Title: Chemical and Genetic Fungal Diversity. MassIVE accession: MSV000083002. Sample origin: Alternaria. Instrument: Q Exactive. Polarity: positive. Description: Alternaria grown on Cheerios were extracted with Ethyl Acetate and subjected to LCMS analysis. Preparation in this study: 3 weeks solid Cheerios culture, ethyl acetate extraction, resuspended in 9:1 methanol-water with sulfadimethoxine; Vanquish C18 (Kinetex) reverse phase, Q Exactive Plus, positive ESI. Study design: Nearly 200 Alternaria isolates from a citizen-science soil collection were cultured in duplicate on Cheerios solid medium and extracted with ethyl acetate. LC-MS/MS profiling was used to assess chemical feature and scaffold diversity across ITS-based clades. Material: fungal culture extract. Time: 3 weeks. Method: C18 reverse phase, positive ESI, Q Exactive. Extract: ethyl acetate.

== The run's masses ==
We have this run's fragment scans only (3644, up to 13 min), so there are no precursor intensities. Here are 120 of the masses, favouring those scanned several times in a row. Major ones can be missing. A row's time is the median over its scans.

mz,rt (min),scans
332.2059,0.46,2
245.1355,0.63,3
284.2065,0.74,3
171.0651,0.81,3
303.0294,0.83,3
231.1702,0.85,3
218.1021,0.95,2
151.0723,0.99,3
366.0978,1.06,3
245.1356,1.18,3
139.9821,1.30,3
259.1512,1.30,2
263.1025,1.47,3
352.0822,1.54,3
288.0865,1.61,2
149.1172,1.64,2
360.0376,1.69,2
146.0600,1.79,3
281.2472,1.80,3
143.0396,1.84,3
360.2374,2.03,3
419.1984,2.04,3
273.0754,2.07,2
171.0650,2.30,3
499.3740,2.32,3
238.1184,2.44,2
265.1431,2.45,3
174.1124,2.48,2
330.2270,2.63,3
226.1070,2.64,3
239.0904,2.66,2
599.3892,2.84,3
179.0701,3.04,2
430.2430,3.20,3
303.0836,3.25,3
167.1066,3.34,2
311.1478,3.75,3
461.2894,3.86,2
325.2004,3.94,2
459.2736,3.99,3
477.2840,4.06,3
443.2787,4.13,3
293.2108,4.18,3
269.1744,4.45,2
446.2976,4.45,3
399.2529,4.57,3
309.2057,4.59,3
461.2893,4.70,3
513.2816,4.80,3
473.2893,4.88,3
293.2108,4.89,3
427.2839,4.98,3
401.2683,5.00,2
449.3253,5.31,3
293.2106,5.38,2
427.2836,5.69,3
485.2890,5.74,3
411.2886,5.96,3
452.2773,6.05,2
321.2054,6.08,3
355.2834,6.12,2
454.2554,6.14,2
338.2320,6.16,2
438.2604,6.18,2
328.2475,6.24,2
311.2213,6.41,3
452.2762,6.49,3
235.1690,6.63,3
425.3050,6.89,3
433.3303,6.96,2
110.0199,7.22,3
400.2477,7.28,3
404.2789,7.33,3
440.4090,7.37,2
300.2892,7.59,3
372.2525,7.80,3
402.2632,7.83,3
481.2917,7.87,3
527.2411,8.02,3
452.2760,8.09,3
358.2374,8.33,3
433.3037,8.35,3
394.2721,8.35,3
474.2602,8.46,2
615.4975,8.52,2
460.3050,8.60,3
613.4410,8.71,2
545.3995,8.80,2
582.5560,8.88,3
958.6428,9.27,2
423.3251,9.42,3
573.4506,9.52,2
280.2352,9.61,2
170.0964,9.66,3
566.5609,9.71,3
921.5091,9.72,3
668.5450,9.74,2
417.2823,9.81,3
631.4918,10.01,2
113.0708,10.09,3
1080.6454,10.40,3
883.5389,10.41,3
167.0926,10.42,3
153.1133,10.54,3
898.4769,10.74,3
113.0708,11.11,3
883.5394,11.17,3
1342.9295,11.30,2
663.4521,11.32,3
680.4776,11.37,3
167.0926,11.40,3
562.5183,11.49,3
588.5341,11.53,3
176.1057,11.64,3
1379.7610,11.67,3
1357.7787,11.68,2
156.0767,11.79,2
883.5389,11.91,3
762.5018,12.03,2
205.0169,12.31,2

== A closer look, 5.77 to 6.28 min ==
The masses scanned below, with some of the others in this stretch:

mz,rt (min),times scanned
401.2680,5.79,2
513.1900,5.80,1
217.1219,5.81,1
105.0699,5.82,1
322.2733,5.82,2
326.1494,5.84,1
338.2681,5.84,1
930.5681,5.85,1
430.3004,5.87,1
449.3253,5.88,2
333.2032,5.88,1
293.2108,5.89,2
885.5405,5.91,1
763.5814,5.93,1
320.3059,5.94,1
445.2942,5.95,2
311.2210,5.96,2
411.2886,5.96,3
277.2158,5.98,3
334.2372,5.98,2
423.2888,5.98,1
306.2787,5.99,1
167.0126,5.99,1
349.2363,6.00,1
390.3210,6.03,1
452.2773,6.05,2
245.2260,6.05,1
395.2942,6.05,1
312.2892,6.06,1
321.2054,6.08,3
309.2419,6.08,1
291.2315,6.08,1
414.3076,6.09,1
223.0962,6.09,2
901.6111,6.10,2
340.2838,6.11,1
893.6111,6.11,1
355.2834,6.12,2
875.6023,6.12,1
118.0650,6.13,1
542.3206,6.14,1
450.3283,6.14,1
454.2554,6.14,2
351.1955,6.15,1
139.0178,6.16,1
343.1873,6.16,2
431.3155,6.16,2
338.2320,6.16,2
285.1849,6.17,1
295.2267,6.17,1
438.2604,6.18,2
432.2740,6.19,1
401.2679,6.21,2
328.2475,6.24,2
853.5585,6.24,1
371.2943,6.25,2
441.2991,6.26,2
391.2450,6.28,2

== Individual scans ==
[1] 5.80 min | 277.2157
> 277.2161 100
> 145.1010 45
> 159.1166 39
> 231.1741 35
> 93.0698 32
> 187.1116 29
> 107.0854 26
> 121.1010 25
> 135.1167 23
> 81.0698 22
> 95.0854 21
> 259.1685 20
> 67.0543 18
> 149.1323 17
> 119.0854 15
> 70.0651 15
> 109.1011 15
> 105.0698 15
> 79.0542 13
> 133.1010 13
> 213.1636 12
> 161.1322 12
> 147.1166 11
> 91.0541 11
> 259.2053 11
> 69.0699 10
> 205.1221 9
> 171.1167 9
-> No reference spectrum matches. No confident formula. Precursor loses H2O to 259.2053, C2H6O to 231.1741. Low-mass fragments fit 161.1322 C12H17+, 159.1166 C12H15+, 149.1323 C11H17+, 147.1166 C11H15+, 145.1010 C11H13+, 135.1167 C10H15+, 133.1010 C10H13+, 119.0854 C9H11+, 109.1011 C8H13+, 107.0854 C8H11+, 105.0698 C8H9+, 95.0854 C7H11+, 93.0698 C7H9+, 91.0541 C7H7+, 81.0698 C6H9+, 79.0542 C6H7+, 70.0651 C4H8N+, 69.0699 C5H9+, 67.0543 C5H7+.

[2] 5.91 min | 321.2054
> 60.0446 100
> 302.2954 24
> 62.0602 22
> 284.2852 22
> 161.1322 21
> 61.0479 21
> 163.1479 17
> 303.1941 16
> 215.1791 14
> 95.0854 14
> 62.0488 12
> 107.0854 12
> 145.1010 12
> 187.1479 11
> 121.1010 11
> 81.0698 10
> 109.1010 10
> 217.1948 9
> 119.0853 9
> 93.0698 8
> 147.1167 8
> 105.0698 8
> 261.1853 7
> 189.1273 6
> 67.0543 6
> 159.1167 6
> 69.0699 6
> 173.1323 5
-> Best ion formula, uncertain: C19H29O4+.

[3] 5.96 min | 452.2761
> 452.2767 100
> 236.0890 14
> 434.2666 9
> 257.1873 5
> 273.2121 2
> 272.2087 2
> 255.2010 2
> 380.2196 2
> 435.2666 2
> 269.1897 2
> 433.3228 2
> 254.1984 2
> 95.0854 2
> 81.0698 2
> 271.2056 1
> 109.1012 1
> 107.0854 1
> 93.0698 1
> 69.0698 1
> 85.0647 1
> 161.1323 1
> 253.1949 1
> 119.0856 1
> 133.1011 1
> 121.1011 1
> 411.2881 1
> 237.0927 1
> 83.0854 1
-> Likely Antibiotic PF 1052, CCC(C)C1C(=O)C(=C(O)C2C3C(C)CC(C)CC3C=CC2C2(C)OC2C)C(=O)N1C or a close isomer (C26H39NO4, [M+Na]+).
Fragment ions: m/z 69.0698 C5H9+; m/z 81.0698 C6H9+; m/z 83.0854 C6H11+; m/z 85.0647 C5H9O+; m/z 93.0698 C7H9+; m/z 95.0854 C7H11+; m/z 107.0854 C8H11+; m/z 109.1012 C8H13+; m/z 119.0856 C9H11+; m/z 133.1011 C10H13+; m/z 161.1323 C12H17+; m/z 236.0890 C10H15NNaO4+; m/z 253.1949 C19H25+ (C7H14NNaO4 lost); m/z 257.1873 C16H26NaO+ (C10H13NO3 lost); m/z 269.1897 C19H25O+ (C7H14NNaO3 lost); m/z 271.2056 C19H27O+ (C7H12NNaO3 lost); m/z 380.2196 C22H31NNaO3+ (C4H8O lost); m/z 434.2666 C26H37NNaO3+ (H2O lost); m/z 452.2767 C26H39NNaO4+ (precursor)
Structure candidates for C26H39NO4 [M+Na]+, most likely first: Antibiotic PF 1052, CCC(C)C1C(=O)C(=C(O)C2C3C(C)CC(C)CC3C=CC2C2(C)OC2C)C(=O)N1C: 40%; C=C(C(C)O)C1C=CC2CC(C)CC(C)C2C1C(O)=C1C(=O)C(C(C)CC)N(C)C1=O: 4%; Myceliothermophin F, CC=C(C)C1C(C)=CC2(C)CC(C)(O)CCC2C1C(=O)C1=CC(O)(CC(C)C)NC1=O: 3%; not listed: 53%

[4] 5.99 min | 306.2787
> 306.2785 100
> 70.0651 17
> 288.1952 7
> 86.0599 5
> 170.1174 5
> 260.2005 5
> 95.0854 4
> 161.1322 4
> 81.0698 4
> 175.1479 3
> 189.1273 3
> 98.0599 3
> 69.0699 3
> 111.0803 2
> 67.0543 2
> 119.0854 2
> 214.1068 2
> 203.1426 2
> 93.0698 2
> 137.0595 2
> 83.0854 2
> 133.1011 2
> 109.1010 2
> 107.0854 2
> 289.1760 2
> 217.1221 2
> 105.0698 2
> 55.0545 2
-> Ion C20H36NO+, likely [M+H]+ of C20H35NO; structure open.
Fragment ions: m/z 55.0545 C4H7+; m/z 67.0543 C5H7+; m/z 69.0699 C5H9+; m/z 70.0651 C4H8N+; m/z 81.0698 C6H9+; m/z 83.0854 C6H11+; m/z 86.0599 C4H8NO+; m/z 93.0698 C7H9+; m/z 95.0854 C7H11+; m/z 98.0599 C5H8NO+; m/z 105.0698 C8H9+; m/z 107.0854 C8H11+ (C12H25NO lost); m/z 109.1010 C8H13+ (C12H23NO lost); m/z 111.0803 C7H11O+ (C13H25N lost); m/z 119.0854 C9H11+ (C11H25NO lost); m/z 133.1011 C10H13+ (C10H23NO lost); m/z 161.1322 C12H17+ (C8H19NO lost); m/z 175.1479 C13H19+ (C7H17NO lost); m/z 306.2785 C20H36NO+ (precursor)

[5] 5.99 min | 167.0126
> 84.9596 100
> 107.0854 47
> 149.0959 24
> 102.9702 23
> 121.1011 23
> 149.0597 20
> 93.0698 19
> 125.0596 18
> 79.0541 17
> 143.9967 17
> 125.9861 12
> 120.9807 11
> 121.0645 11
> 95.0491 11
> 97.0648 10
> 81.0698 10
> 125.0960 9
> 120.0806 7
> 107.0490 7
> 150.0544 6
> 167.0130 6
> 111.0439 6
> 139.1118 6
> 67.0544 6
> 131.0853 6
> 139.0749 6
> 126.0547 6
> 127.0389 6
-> Best ion formula, uncertain: C11H3O2+. May be an in-source fragment. Much of the strong signal is not assigned to this ion.

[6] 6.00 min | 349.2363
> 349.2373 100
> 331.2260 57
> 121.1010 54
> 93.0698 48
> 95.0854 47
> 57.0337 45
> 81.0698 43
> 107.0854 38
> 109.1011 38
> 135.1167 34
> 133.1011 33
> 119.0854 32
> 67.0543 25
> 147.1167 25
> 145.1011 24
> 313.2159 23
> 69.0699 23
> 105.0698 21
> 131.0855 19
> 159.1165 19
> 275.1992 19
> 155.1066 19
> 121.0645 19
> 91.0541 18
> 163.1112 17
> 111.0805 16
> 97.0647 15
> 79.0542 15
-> Composition C21H33O4+; not identified further.
Fragment ions: m/z 57.0337 C3H5O+; m/z 67.0543 C5H7+; m/z 69.0699 C5H9+; m/z 79.0542 C6H7+; m/z 81.0698 C6H9+; m/z 91.0541 C7H7+; m/z 93.0698 C7H9+; m/z 95.0854 C7H11+; m/z 97.0647 C6H9O+; m/z 105.0698 C8H9+; m/z 107.0854 C8H11+; m/z 109.1011 C8H13+; m/z 111.0805 C7H11O+; m/z 119.0854 C9H11+; m/z 121.0645 C8H9O+; m/z 131.0855 C10H11+; m/z 133.1011 C10H13+; m/z 135.1167 C10H15+; m/z 145.1011 C11H13+; m/z 147.1167 C11H15+; m/z 155.1066 C9H15O2+ (C12H18O2 lost); m/z 159.1165 C12H15+ (C9H18O4 lost); m/z 163.1112 C11H15O+ (C10H18O3 lost); m/z 313.2159 C21H29O2+ (2 H2O lost); m/z 331.2260 C21H31O3+ (H2O lost); m/z 349.2373 C21H33O4+ (precursor)
Structure candidates for C21H32O4 [M+H]+, most likely first: Protomycinolide IV, CCC1OC(=O)C=CC(C)C(O)C(C)CC(C)C(=O)C=CC=CC1C: 5%; Alfadolone, CC12CC(=O)C3C(CCC4CC(O)CCC43C)C1CCC2C(=O)CO: 5%; not listed: 90%

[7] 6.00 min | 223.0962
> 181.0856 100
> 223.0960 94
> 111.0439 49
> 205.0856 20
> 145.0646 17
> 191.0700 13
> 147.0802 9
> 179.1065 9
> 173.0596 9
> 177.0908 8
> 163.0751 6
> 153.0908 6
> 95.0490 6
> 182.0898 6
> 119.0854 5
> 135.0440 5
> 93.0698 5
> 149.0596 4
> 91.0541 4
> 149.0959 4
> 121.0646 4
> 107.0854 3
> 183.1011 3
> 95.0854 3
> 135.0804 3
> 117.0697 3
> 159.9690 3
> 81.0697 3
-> Composition C12H15O4+; not identified further.
Fragment ions: m/z 93.0698 C7H9+ (C5H6O4 lost); m/z 95.0490 C6H7O+ (C6H8O3 lost); m/z 111.0439 C6H7O2+ (C6H8O2 lost); m/z 119.0854 C9H11+ (C3H4O4 lost); m/z 135.0440 C8H7O2+ (C4H8O2 lost); m/z 145.0646 C10H9O+ (C2H6O3 lost); m/z 147.0802 C10H11O+ (C2H4O3 lost); m/z 153.0908 C9H13O2+ (C3H2O2 lost); m/z 163.0751 C10H11O2+ (C2H4O2 lost); m/z 173.0596 C11H9O2+; m/z 177.0908 C11H13O2+ (CH2O2 lost); m/z 179.1065 C11H15O2+ (CO2 lost); m/z 181.0856 C10H13O3+ (C2H2O lost); m/z 191.0700 C11H11O3+ (CH4O lost); m/z 205.0856 C12H13O3+ (H2O lost); m/z 223.0960 C12H15O4+ (precursor)

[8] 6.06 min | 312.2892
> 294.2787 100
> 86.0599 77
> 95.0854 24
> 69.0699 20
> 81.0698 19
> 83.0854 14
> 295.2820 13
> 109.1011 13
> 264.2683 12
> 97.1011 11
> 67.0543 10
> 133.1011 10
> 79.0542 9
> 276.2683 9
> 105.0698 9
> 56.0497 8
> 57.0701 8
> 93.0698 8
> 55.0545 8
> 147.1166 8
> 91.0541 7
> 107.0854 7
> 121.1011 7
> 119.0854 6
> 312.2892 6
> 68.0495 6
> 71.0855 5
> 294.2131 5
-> Tentatively the lipid SPB 19:2;O2 (C19H37NO2, [M+H]+).
Fragment ions: m/z 55.0545 C4H7+; m/z 56.0497 C3H6N+; m/z 57.0701 C4H9+; m/z 67.0543 C5H7+; m/z 68.0495 C4H6N+; m/z 69.0699 C5H9+; m/z 71.0855 C5H11+; m/z 79.0542 C6H7+; m/z 81.0698 C6H9+; m/z 83.0854 C6H11+; m/z 86.0599 C4H8NO+; m/z 91.0541 C7H7+; m/z 93.0698 C7H9+; m/z 95.0854 C7H11+; m/z 97.1011 C7H13+; m/z 105.0698 C8H9+; m/z 107.0854 C8H11+; m/z 109.1011 C8H13+; m/z 119.0854 C9H11+; m/z 133.1011 C10H13+; m/z 147.1166 C11H15+; m/z 264.2683 C18H34N+ (CH4O2 lost); m/z 276.2683 C19H34N+ (2 H2O lost); m/z 294.2787 C19H36NO+ (H2O lost); m/z 312.2892 C19H38NO2+ (precursor)

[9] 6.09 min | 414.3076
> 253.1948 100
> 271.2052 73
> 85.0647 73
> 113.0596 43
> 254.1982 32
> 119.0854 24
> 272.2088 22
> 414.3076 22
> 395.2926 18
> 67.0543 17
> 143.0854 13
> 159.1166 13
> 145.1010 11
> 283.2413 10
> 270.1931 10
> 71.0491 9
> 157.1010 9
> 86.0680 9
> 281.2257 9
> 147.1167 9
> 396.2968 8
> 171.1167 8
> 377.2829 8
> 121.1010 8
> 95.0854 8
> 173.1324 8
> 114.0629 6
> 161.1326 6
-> Best ion formula, uncertain: C27H41O3+. What was isolated is the M+1 isotope of that ion.

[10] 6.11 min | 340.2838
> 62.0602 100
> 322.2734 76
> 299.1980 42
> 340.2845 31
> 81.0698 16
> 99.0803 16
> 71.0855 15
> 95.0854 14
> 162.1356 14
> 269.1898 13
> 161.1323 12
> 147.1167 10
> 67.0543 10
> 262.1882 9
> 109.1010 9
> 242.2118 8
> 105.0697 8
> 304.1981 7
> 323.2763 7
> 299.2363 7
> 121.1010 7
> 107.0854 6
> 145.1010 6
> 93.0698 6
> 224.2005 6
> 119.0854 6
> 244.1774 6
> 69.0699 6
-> Ion C20H38NO3+, likely [M+H]+ of C20H37NO3; structure open.
Fragment ions: m/z 62.0602 C2H8NO+; m/z 67.0543 C5H7+; m/z 69.0699 C5H9+; m/z 71.0855 C5H11+; m/z 81.0698 C6H9+; m/z 93.0698 C7H9+; m/z 95.0854 C7H11+; m/z 99.0803 C6H11O+; m/z 105.0697 C8H9+; m/z 107.0854 C8H11+; m/z 109.1010 C8H13+; m/z 119.0854 C9H11+; m/z 145.1010 C11H13+; m/z 147.1167 C11H15+; m/z 161.1323 C12H17+; m/z 224.2005 C14H26NO+ (C6H12O2 lost); m/z 242.2118 C14H28NO2+ (C6H10O lost); m/z 322.2734 C20H36NO2+ (H2O lost); m/z 340.2845 C20H38NO3+ (precursor)

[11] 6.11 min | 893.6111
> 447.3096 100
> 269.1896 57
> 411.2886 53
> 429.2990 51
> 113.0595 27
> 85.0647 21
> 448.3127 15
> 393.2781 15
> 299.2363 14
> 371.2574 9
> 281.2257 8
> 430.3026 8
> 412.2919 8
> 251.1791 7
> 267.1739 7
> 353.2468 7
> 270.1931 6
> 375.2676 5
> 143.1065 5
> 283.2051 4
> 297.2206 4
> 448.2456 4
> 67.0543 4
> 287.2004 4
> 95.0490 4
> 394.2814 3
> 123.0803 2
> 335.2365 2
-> Best ion formula, uncertain: C54H85O10+.
Fragment ions: m/z 85.0647 C5H9O+; m/z 113.0595 C6H9O2+; m/z 143.1065 C8H15O2+; m/z 251.1791 C19H23+; m/z 267.1739 C19H23O+; m/z 269.1896 C19H25O+; m/z 281.2257 C21H29+; m/z 283.2051 C20H27O+; m/z 297.2206 C21H29O+; m/z 299.2363 C21H31O+; m/z 353.2468 C24H33O2+; m/z 371.2574 C24H35O3+; m/z 375.2676 C27H35O+; m/z 393.2781 C27H37O2+; m/z 411.2886 C27H39O3+; m/z 429.2990 C27H41O4+; m/z 447.3096 C27H43O5+

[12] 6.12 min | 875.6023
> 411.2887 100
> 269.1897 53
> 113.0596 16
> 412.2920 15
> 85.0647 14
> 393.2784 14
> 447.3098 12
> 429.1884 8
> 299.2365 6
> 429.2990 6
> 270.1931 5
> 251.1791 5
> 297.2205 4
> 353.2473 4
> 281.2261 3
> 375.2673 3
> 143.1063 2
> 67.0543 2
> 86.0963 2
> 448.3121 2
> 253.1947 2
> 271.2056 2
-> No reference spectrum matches. No confident formula. Low-mass fragments fit 113.0596 C6H9O2+, 85.0647 C5H9O+.

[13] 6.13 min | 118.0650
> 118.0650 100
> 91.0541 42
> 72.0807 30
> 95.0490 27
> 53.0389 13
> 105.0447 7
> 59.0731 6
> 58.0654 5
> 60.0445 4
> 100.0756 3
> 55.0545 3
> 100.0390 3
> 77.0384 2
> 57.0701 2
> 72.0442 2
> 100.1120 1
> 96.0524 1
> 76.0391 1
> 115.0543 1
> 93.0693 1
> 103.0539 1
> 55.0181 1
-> Best ion formula, uncertain: C8H8N+.

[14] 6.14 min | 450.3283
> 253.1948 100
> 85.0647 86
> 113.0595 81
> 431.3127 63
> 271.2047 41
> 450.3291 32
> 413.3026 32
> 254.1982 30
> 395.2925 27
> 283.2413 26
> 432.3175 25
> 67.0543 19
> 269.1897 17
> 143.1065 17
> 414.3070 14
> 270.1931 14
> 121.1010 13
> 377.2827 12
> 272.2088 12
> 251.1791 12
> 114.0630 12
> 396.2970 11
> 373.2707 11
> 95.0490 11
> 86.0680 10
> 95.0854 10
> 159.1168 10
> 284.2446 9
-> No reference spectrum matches. No confident formula. Low-mass fragments fit 159.1168 C12H15+, 143.1065 C8H15O2+, 113.0595 C6H9O2+, 95.0854 C7H11+, 95.0490 C6H7O+, 85.0647 C5H9O+, 67.0543 C5H7+.

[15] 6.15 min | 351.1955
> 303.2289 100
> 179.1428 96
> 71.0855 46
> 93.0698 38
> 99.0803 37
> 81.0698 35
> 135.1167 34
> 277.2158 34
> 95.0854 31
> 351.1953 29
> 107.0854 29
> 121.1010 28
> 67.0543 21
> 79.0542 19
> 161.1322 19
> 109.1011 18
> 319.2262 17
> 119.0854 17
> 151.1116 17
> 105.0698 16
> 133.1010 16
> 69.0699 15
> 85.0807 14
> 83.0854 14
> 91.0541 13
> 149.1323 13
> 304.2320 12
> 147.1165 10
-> Best ion formula, uncertain: C23H27O3+. A better scan would help confirm this.
Fragment ions: m/z 67.0543 C5H7+; m/z 69.0699 C5H9+; m/z 71.0855 C5H11+; m/z 79.0542 C6H7+; m/z 81.0698 C6H9+; m/z 83.0854 C6H11+; m/z 91.0541 C7H7+; m/z 93.0698 C7H9+; m/z 95.0854 C7H11+; m/z 99.0803 C6H11O+; m/z 105.0698 C8H9+; m/z 107.0854 C8H11+; m/z 109.1011 C8H13+; m/z 119.0854 C9H11+; m/z 133.1010 C10H13+; m/z 135.1167 C10H15+; m/z 147.1165 C11H15+; m/z 149.1323 C11H17+; m/z 151.1116 C10H15O+; m/z 161.1322 C12H17+ (C11H10O3 lost); m/z 179.1428 C12H19O+ (C11H8O2 lost); m/z 351.1953 C23H27O3+ (precursor)

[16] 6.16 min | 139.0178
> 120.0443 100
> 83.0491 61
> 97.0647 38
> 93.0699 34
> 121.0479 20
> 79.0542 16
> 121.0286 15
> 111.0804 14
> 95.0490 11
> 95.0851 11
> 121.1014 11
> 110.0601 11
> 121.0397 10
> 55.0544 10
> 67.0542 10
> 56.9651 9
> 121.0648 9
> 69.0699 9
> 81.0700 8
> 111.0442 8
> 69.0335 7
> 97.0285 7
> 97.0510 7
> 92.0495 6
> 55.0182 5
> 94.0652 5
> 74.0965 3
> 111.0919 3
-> Probably not a sample metabolite as such: calcium adduct ion, CaC4H7N2O+. A better scan would help confirm this.

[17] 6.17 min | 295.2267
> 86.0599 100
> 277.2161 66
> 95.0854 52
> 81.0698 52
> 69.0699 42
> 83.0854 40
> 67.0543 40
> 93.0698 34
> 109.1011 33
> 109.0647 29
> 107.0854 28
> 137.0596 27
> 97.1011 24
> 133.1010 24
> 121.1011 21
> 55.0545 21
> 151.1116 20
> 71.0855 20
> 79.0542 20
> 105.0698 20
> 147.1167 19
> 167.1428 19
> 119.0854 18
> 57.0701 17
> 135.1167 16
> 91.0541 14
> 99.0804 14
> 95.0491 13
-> Composition C18H31O3+; not identified further.
Fragment ions: m/z 55.0545 C4H7+; m/z 57.0701 C4H9+; m/z 67.0543 C5H7+; m/z 69.0699 C5H9+; m/z 71.0855 C5H11+; m/z 79.0542 C6H7+; m/z 81.0698 C6H9+; m/z 83.0854 C6H11+; m/z 91.0541 C7H7+; m/z 93.0698 C7H9+; m/z 95.0491 C6H7O+; m/z 95.0854 C7H11+; m/z 97.1011 C7H13+ (C11H18O3 lost); m/z 99.0804 C6H11O+ (C12H20O2 lost); m/z 105.0698 C8H9+ (C10H22O3 lost); m/z 107.0854 C8H11+ (C10H20O3 lost); m/z 109.0647 C7H9O+ (C11H22O2 lost); m/z 109.1011 C8H13+ (C10H18O3 lost); m/z 119.0854 C9H11+ (C9H20O3 lost); m/z 133.1010 C10H13+ (C8H18O3 lost); m/z 135.1167 C10H15+ (C8H16O3 lost); m/z 137.0596 C8H9O2+ (C10H22O lost); m/z 147.1167 C11H15+ (C7H16O3 lost); m/z 151.1116 C10H15O+ (C8H16O2 lost); m/z 167.1428 C11H19O+ (C7H12O2 lost); m/z 277.2161 C18H29O2+ (H2O lost)

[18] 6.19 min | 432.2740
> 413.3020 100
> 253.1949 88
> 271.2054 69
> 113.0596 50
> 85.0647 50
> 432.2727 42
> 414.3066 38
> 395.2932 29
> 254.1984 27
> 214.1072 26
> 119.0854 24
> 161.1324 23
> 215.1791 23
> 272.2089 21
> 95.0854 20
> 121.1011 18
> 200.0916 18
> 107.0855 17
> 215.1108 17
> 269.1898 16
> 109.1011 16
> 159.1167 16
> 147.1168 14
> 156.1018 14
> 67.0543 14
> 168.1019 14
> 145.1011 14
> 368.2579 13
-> Composition C25H38NO5+; not identified further.
Fragment ions: m/z 67.0543 C5H7+; m/z 85.0647 C5H9O+; m/z 95.0854 C7H11+; m/z 107.0855 C8H11+; m/z 109.1011 C8H13+; m/z 113.0596 C6H9O2+; m/z 119.0854 C9H11+; m/z 145.1011 C11H13+; m/z 147.1168 C11H15+; m/z 156.1018 C8H14NO2+; m/z 159.1167 C12H15+; m/z 161.1324 C12H17+; m/z 168.1019 C9H14NO2+; m/z 200.0916 C9H14NO4+; m/z 214.1072 C10H16NO4+; m/z 215.1791 C16H23+; m/z 253.1949 C19H25+ (C6H13NO5 lost); m/z 269.1898 C19H25O+ (C6H13NO4 lost); m/z 271.2054 C19H27O+ (C6H11NO4 lost); m/z 368.2579 C24H34NO2+ (CH2O2 + H2O lost); m/z 432.2727 C25H38NO5+ (precursor)

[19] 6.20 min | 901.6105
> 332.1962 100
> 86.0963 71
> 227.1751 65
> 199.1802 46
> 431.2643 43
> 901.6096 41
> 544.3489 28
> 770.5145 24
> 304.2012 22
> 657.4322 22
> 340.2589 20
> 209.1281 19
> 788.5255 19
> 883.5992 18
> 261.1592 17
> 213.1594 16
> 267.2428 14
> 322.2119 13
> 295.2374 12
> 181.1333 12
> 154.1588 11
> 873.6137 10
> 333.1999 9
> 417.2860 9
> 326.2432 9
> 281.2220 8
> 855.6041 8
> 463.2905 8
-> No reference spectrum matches. No confident formula. Precursor loses H2O to 883.5992. Low-mass fragments fit 154.1588 C10H20N+, 86.0963 C5H12N+.

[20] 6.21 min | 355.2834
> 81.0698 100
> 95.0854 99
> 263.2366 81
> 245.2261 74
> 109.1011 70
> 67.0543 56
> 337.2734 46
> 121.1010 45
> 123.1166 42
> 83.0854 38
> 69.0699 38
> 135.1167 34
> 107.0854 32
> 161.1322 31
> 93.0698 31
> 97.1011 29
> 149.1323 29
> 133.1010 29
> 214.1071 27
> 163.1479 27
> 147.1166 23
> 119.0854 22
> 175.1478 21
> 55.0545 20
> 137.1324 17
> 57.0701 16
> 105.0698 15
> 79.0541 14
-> Ion C21H39O4+, likely [M+H]+ of C21H38O4; structure open.
Fragment ions: m/z 55.0545 C4H7+; m/z 57.0701 C4H9+; m/z 67.0543 C5H7+; m/z 69.0699 C5H9+; m/z 79.0541 C6H7+; m/z 81.0698 C6H9+; m/z 83.0854 C6H11+; m/z 93.0698 C7H9+; m/z 95.0854 C7H11+; m/z 97.1011 C7H13+; m/z 105.0698 C8H9+; m/z 107.0854 C8H11+; m/z 109.1011 C8H13+; m/z 119.0854 C9H11+; m/z 123.1166 C9H15+; m/z 133.1010 C10H13+; m/z 135.1167 C10H15+; m/z 137.1324 C10H17+; m/z 147.1166 C11H15+; m/z 149.1323 C11H17+; m/z 161.1322 C12H17+; m/z 163.1479 C12H19+ (C9H20O4 lost); m/z 175.1478 C13H19+; m/z 245.2261 C18H29+; m/z 263.2366 C18H31O+ (C3H8O3 lost); m/z 337.2734 C21H37O3+ (H2O lost)

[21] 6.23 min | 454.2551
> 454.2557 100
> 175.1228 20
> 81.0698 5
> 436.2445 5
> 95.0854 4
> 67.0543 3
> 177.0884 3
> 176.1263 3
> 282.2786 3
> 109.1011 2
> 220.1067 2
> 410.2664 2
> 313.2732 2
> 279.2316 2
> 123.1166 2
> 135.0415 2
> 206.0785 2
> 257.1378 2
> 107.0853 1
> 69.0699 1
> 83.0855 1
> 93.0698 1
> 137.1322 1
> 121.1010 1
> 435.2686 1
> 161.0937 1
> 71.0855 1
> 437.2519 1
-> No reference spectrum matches. No confident formula. Precursor loses H2O to 436.2445, CO2 to 410.2664. Low-mass fragments fit 123.1166 C9H15+, 109.1011 C8H13+, 107.0853 C8H11+, 95.0854 C7H11+, 83.0855 C6H11+, 81.0698 C6H9+, 69.0699 C5H9+, 67.0543 C5H7+.

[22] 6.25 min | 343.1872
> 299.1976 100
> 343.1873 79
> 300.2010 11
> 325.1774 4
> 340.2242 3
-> Ion C19H28NaO4+, likely [M+Na]+ of C19H28O4; structure open.
Fragment ions: m/z 299.1976 C18H28NaO2+ (CO2 lost); m/z 343.1873 C19H28NaO4+ (precursor)

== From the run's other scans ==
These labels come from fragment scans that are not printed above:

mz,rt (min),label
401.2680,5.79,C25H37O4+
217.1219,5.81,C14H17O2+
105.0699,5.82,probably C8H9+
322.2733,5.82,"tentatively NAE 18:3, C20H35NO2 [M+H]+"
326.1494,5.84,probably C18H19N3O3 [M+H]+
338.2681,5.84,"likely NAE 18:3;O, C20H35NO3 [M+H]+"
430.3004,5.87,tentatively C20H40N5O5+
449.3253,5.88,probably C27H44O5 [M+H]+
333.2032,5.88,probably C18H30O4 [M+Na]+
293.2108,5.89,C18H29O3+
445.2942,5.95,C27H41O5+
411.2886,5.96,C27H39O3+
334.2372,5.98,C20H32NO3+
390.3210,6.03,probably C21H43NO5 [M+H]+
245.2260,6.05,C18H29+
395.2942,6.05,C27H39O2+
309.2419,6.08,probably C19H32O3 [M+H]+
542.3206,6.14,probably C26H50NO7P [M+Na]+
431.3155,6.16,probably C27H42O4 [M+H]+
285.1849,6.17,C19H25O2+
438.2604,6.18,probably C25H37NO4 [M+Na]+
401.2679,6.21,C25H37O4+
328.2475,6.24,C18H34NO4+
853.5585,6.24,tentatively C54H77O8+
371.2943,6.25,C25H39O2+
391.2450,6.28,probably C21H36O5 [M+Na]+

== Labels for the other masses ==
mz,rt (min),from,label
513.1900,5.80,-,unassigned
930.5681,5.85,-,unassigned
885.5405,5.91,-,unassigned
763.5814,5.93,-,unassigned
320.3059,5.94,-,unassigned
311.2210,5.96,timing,probably [M+H]+ of the molecule that gives 333.2032 (C18H30O4)
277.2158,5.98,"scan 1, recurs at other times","unassigned (perhaps background, or a peak's tail)"
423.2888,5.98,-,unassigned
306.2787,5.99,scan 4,probably C20H35NO [M+H]+
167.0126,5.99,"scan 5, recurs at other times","tentatively C11H3O2+ (the spectrum may be mixed) (perhaps background, or a peak's tail)"
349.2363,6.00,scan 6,C21H33O4+
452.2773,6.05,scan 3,"likely Antibiotic PF 1052 or an isomer, C26H39NO4 [M+Na]+"
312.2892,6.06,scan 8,"tentatively SPB 19:2;O2, C19H37NO2 [M+H]+"
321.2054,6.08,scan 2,tentatively C19H29O4+
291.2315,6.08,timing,probably [M+H-H2O]+ of the molecule that gives 309.2419 (C19H32O3)
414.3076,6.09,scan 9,perhaps an isotope peak of C27H41O3+
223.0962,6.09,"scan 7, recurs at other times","C12H15O4+ (perhaps background, or a peak's tail)"
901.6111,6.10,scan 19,unassigned
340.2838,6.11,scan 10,probably C20H37NO3 [M+H]+
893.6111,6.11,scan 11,tentatively C54H85O10+
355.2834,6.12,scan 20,probably C21H38O4 [M+H]+
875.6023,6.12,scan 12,unassigned
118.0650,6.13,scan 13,tentatively C8H8N+
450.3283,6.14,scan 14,unassigned
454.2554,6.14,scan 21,unassigned
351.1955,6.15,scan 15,tentatively C23H27O3+
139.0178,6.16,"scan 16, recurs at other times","probably a calcium adduct ion (perhaps background, or a peak's tail)"
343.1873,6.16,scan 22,probably C19H28O4 [M+Na]+
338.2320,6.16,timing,probably [M+NH4]+ of the molecule that gives 343.1873 (C19H28O4)
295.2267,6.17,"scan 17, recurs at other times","C18H31O3+ (perhaps background, or a peak's tail)"
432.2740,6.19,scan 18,C25H38NO5+
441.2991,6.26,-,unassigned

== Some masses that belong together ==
- At 5.88 min, 2 masses probably come from one molecule, C18H30O4: 333.2032 [M+Na]+ and 311.2210 [M+H]+.
- At 6.08 min, 2 masses probably come from one molecule, C19H32O3: 309.2419 [M+H]+ and 291.2315 [M+H-H2O]+.
- At 6.16 min, 2 masses probably come from one molecule, C19H28O4: 343.1873 [M+Na]+ and 338.2320 [M+NH4]+.